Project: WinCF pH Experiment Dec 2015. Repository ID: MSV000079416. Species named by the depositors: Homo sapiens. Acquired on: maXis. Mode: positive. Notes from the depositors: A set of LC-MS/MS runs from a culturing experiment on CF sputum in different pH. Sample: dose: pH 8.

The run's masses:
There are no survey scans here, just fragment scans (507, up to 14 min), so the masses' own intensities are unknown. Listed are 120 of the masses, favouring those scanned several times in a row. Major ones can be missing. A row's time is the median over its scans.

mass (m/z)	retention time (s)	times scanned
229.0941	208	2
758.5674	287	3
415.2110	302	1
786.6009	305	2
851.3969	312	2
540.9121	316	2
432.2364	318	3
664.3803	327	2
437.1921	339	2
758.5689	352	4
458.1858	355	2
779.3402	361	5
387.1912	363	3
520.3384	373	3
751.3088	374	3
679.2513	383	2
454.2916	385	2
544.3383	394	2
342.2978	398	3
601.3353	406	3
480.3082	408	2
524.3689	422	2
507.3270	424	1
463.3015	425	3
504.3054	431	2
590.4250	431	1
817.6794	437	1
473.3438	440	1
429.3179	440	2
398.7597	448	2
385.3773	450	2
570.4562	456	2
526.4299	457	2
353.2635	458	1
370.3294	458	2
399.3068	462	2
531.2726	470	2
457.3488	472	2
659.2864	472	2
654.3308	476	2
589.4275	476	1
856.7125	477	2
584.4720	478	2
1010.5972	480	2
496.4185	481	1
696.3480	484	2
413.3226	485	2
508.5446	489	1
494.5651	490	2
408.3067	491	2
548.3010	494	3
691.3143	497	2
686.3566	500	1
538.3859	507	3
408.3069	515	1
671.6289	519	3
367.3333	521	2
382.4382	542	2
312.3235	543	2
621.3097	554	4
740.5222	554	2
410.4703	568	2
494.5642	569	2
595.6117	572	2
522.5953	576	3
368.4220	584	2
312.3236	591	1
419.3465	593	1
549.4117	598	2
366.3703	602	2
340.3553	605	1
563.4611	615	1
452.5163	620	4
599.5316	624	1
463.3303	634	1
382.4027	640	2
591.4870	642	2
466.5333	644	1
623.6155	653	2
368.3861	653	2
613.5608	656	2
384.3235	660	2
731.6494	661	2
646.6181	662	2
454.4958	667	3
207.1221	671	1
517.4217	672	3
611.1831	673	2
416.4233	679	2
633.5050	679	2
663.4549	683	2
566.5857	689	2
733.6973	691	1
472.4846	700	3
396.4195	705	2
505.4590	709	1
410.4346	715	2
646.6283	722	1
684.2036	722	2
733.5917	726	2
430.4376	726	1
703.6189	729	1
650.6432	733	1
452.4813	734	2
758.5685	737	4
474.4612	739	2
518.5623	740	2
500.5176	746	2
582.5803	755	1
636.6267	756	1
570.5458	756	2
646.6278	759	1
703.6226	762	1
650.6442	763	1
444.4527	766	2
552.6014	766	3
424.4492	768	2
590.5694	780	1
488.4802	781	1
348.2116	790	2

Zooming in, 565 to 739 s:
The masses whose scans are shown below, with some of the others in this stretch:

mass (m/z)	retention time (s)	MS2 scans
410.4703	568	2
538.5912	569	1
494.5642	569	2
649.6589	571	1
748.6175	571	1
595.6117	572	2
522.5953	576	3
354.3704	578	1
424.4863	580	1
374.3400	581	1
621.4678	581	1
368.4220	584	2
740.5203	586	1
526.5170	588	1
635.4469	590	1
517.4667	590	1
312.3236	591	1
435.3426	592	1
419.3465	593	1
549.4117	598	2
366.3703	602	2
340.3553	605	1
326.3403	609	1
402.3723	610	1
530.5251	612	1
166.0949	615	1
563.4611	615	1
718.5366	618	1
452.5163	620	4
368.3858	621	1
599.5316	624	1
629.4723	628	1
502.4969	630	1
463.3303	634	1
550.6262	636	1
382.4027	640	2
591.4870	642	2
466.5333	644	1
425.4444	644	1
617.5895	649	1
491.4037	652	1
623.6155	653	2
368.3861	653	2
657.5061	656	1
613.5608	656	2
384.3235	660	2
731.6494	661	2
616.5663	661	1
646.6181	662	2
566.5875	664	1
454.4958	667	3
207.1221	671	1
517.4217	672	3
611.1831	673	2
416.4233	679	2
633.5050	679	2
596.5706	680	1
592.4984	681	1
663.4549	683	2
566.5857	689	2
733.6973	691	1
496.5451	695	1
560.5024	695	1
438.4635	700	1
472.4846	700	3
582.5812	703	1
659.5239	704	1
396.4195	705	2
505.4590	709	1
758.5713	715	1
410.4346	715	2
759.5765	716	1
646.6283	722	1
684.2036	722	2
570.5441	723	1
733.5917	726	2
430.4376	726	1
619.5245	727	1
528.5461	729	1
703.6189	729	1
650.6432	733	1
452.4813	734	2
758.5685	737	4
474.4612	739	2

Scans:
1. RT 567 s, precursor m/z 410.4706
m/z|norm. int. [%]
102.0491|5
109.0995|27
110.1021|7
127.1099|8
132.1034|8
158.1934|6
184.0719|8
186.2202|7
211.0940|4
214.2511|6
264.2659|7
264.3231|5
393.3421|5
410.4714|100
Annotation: Formula: undetermined. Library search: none.

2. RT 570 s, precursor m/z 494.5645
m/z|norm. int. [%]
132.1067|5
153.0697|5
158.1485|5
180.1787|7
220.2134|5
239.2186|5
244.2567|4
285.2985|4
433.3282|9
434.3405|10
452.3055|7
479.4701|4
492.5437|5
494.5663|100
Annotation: Ion formula probably C34H72N+. This scan alone may not settle the call.

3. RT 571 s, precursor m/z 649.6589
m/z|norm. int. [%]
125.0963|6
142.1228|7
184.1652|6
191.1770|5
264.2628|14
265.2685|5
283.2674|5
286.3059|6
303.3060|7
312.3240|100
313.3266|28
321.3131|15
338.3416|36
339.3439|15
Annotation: Small ions: 142.1228 C8H16NO+, 125.0963 C8H13O+. Candidate ion formulas, none certain: C42H85N2O2+ 0.23. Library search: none.

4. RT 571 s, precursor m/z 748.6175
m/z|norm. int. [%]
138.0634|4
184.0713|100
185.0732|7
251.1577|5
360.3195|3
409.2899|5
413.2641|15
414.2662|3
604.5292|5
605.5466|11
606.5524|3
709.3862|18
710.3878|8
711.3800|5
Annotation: [M+H]+ of PC O-34:0, C42H86NO7P (rule-based lipid annotation). Sum composition; the individual chains are not resolved.

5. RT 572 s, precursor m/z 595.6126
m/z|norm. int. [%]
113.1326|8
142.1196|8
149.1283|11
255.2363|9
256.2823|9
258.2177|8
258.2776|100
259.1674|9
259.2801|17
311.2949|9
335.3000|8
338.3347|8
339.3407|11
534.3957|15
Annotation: Small ions: 113.1326 C8H17+. Candidate ion formulas, none certain: C38H79N2O2+ 0.11. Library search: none.

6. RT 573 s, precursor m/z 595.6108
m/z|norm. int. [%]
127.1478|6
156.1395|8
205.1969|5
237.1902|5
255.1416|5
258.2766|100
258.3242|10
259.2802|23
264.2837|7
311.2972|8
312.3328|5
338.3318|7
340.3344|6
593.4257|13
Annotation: Small ions: 127.1478 C9H19+. Candidate ion formulas, none certain: C38H79N2O2+ 0.17. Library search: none.

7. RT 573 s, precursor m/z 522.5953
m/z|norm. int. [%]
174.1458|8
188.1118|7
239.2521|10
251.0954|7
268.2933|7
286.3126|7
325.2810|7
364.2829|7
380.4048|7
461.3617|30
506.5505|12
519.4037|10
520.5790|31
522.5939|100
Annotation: Ion formula probably C36H76N+.

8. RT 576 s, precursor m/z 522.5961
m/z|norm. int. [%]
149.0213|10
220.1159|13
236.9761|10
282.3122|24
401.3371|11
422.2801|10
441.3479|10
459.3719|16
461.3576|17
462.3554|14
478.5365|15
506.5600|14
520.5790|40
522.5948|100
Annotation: Ion formula probably C36H76N+.

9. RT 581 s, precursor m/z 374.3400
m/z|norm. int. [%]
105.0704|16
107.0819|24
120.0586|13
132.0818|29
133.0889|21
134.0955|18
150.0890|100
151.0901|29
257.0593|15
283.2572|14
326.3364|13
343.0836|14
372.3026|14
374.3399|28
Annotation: Ion formula probably C25H44NO+. This scan alone may not settle the call. Much of the strong signal is not assigned to this ion.

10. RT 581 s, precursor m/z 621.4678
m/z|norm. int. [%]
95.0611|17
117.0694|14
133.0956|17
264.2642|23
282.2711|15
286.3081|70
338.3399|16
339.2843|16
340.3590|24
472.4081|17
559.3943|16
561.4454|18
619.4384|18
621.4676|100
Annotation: Neutral losses: C2H4O2 to 561.4454. Small ions: 133.0956 C5H13N2O2+, 117.0694 C9H9+, 95.0611 C5H7N2+. Formula: undetermined. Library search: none.

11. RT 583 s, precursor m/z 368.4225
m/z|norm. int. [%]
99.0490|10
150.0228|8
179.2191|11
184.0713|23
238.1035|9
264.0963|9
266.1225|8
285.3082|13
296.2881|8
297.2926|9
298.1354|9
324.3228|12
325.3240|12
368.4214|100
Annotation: Formula: undetermined. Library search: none.

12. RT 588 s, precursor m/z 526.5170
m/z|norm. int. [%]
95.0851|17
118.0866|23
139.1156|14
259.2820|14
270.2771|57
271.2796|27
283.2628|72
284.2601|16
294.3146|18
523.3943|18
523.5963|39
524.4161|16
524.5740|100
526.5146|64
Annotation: Fragment formulas: 283.2628 C18H35O2+, 270.2771 C17H36NO+, 118.0866 C5H12NO2+. Ion formula probably C33H68NO3+. Much of the strong signal is not assigned to this ion.

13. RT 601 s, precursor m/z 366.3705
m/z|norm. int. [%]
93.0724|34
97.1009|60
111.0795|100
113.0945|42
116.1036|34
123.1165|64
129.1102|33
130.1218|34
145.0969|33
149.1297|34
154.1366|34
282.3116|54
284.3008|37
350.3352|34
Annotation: Ion formula probably C24H48NO+. Much of the strong signal is not assigned to this ion.

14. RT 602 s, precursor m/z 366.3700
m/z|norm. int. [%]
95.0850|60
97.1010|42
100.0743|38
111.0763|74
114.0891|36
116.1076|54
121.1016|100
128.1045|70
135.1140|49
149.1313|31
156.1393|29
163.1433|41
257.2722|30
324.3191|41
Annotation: Likely the lipid FA 24:1 amide (C24H47NO, [M+H]+). Much of the strong signal is not assigned to this ion.

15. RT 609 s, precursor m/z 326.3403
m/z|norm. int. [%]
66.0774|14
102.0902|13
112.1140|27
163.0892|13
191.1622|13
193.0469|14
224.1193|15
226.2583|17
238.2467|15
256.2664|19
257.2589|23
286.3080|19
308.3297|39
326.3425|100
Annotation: Neutral losses: H2O to 308.3297. Ion formula probably C21H44NO+. Much of the strong signal is not assigned to this ion.

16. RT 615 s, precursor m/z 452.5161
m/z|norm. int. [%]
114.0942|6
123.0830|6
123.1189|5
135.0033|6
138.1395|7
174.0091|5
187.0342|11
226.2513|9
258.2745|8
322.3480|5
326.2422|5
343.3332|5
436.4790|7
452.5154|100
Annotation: Ion formula probably C31H66N+.

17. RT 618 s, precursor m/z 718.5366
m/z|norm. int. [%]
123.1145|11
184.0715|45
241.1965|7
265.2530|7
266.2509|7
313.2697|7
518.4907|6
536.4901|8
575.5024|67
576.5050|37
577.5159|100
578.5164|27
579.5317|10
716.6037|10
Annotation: Peaks explained: 579.5317 C37H71O4+, 577.5159 C37H69O4+, 575.5024 C37H67O4+, 518.4907 C34H64NO2+, 265.2530 C18H33O+. The ion is C39H77NO8P+. Estimated probability 0.99. Likely class: Glycerophospholipids.

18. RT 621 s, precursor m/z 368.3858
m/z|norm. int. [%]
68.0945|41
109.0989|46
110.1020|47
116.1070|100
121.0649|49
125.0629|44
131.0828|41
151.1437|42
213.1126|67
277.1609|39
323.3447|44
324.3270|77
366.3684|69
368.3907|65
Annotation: Ion formula probably C24H50NO+. This scan alone may not settle the call. Much of the strong signal is not assigned to this ion.

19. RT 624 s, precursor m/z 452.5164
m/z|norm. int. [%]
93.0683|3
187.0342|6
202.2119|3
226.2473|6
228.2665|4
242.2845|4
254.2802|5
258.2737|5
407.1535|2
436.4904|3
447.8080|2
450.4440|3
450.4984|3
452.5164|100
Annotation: Ion formula probably C31H66N+.

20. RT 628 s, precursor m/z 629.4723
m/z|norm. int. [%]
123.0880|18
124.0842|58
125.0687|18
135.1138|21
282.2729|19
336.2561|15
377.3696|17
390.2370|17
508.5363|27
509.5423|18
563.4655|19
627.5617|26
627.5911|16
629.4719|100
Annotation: Formula: undetermined. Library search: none.

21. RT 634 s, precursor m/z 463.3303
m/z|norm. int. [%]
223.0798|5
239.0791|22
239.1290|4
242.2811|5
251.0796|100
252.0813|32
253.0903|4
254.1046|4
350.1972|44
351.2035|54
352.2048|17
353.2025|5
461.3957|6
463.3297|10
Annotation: [M+H]+ of C30H42N2O2; a weak lead is 1,4-bis(octylamino)anthracene-9,10-dione, CCCCCCCCNc1ccc(NCCCCCCCC)c2c1C(=O)c1ccccc1C2=O or something close to it. Estimated probability 0.52.
Chance of each structure for C30H42N2O2 [M+H]+:
  1,4-bis(octylamino)anthracene-9,10-dione, CCCCCCCCNc1ccc(NCCCCCCCC)c2c1C(=O)c1ccccc1C2=O (0.26)
  1,4-bis(2-ethylhexylamino)anthracene-9,10-dione, CCCCC(CC)CNc1ccc(NCC(CC)CCCC)c2c1C(=O)c1ccccc1C2=O (0.26)
  not listed (0.48)

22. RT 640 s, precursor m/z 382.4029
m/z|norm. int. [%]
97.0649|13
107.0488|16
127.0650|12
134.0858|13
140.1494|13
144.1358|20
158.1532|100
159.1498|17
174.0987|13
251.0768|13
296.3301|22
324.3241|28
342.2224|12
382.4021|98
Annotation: Ion formula probably C25H52NO+. This scan alone may not settle the call.

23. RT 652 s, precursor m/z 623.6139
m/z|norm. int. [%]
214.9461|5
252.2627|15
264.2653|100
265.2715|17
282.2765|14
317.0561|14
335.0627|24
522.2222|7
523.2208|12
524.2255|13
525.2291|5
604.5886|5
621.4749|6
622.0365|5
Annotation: Ion formula probably C40H80NO3+. The selected precursor is its M+1 isotope peak.

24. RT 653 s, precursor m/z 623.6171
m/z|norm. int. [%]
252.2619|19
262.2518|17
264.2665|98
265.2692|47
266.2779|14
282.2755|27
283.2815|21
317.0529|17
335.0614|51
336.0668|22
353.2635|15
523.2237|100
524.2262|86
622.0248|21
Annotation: Ion formula probably C40H80NO3+. The selected precursor is its M+1 isotope peak.

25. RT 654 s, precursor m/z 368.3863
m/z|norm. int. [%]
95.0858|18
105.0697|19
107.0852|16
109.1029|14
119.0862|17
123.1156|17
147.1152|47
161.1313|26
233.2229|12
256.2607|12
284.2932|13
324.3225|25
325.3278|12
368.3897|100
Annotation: Ion formula probably C24H50NO+.

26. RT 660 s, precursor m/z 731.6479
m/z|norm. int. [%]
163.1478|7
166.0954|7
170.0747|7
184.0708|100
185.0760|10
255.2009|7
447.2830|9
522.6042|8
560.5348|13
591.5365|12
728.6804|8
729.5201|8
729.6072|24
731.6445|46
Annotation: Small ions: 163.1478 C12H19+. Formula: undetermined. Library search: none.

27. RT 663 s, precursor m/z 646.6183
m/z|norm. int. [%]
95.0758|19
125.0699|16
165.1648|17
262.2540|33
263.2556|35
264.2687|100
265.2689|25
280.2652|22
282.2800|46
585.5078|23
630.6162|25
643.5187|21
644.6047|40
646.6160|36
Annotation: Formula: undetermined. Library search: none.

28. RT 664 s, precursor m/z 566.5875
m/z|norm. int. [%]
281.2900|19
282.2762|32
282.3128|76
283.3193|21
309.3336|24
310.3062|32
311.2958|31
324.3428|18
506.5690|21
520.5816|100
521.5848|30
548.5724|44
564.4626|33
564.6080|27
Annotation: Neutral losses: CH2O2 to 520.5816, C2H4O2 to 506.5690. Ion formula probably C37H76NO2+. This scan alone may not settle the call. Much of the strong signal is not assigned to this ion.

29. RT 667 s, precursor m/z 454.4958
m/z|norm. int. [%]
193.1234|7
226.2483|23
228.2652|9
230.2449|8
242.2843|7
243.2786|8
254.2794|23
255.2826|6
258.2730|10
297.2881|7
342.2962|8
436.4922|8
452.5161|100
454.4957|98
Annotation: The ion is C30H64NO+. This scan alone may not settle the call. Much of the strong signal is not assigned to this ion.

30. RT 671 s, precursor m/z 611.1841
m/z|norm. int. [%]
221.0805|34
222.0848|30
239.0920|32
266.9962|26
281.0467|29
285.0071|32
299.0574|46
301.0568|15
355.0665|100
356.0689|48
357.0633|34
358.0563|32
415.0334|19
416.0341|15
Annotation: Formula: undetermined. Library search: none.

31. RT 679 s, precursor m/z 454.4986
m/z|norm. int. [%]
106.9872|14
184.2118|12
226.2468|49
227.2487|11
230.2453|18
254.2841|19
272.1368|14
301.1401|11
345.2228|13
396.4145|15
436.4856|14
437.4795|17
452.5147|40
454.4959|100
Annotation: Ion formula probably C30H64NO+. This scan alone may not settle the call. Much of the strong signal is not assigned to this ion.

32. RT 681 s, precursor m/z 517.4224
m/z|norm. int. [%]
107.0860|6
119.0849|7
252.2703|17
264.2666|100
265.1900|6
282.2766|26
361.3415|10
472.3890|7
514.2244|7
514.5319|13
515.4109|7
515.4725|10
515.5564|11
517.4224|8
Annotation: Small ions: 119.0849 C9H11+, 107.0860 C8H11+. Formula: undetermined. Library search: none.

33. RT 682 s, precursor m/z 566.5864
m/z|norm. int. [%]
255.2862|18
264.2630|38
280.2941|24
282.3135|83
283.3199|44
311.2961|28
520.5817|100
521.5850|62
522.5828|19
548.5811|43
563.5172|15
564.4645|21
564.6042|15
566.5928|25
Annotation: Neutral losses: CH2O2 to 520.5817. Ion formula probably C37H76NO2+. This scan alone may not settle the call.

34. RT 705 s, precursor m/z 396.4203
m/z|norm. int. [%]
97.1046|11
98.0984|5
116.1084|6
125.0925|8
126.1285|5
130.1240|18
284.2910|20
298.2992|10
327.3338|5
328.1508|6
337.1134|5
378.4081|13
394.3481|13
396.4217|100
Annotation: Ion formula probably C26H54NO+. This scan alone may not settle the call.

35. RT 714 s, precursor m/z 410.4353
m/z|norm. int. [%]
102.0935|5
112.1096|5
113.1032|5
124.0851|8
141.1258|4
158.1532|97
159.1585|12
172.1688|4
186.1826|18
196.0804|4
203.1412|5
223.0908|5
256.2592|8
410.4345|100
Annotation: Ion formula probably C27H56NO+. This scan alone may not settle the call. Estimated probability 0.88.

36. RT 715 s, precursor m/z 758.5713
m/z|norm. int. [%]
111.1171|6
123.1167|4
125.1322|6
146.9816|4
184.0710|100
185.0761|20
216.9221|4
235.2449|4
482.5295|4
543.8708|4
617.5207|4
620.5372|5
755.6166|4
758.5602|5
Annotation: Small ions: 125.1322 C9H17+, 111.1171 C8H15+. Formula: undetermined. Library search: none.

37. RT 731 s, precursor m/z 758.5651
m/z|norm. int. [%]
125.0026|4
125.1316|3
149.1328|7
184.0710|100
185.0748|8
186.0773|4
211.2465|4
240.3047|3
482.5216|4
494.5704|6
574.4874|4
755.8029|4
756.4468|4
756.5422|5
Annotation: The ion is C42H81NO8P+. Estimated probability 1.00. Likely class: Glycerophospholipids.

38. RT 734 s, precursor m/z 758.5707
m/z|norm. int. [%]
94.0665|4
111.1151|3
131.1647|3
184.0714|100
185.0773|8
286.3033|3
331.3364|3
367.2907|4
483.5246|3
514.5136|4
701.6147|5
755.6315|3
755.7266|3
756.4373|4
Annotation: A weak lead: PC 34:2, C42H80NO8P, [M+H]+. This scan alone may not settle the call. Estimated probability 0.69.

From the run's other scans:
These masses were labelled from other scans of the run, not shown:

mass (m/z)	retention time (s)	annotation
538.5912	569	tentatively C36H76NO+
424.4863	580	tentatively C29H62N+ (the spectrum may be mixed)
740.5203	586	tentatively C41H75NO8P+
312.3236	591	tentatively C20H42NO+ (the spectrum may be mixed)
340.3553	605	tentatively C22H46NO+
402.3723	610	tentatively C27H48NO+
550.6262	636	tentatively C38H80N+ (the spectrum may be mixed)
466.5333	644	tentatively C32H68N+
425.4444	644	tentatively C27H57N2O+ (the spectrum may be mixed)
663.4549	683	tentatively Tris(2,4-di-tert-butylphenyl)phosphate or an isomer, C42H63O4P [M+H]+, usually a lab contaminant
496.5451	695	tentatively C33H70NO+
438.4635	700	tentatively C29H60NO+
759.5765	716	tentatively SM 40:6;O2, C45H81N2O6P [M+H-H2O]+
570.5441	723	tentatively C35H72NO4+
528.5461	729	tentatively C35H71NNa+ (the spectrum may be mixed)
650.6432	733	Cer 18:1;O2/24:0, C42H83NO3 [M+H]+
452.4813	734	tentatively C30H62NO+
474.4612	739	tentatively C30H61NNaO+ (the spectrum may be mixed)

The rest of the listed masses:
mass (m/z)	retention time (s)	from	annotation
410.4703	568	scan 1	unknown
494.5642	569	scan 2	tentatively C34H72N+
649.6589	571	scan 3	unknown
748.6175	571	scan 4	PC O-34:0, C42H86NO7P [M+H]+
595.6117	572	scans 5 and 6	unknown
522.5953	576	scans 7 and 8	tentatively C36H76N+
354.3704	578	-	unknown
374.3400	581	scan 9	tentatively C25H44NO+ (the spectrum may be mixed)
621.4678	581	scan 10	unknown
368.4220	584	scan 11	unknown
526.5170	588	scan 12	tentatively C33H68NO3+ (the spectrum may be mixed)
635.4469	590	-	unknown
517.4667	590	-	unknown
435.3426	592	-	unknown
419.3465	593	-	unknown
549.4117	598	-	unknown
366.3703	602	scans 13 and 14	likely FA 24:1 amide, C24H47NO [M+H]+ (the spectrum may be mixed), usually a lab contaminant
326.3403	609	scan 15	tentatively C21H44NO+ (the spectrum may be mixed)
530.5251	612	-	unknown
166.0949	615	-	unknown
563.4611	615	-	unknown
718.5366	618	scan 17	C39H77NO8P+
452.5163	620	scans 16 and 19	tentatively C31H66N+
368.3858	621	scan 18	tentatively C24H50NO+ (the spectrum may be mixed)
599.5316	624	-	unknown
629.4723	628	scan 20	unknown
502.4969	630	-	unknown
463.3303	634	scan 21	tentatively 1,4-bis(octylamino)anthracene-9,10-dione or an isomer, C30H42N2O2 [M+H]+, usually a lab contaminant
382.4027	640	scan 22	tentatively C25H52NO+
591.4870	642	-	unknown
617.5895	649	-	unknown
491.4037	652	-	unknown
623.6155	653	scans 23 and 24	perhaps an isotope peak of C40H80NO3+
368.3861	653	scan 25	tentatively C24H50NO+
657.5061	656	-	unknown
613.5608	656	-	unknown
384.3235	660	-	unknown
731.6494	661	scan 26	unknown
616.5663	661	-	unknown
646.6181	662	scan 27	unknown
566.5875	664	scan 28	tentatively C37H76NO2+ (the spectrum may be mixed)
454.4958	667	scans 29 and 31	probably C30H64NO+ (the spectrum may be mixed)
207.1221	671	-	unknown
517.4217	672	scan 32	unknown
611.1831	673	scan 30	unknown
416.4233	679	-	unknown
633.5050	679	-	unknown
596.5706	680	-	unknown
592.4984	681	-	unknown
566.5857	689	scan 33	tentatively C37H76NO2+
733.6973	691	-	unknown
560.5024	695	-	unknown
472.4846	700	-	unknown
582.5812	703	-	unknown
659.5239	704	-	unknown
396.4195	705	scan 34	tentatively C26H54NO+
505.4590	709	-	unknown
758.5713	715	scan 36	unknown
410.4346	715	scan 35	tentatively C27H56NO+
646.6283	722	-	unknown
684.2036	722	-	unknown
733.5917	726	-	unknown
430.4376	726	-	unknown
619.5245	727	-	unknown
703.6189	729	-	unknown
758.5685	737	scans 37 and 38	tentatively PC 34:2, C42H80NO8P [M+H]+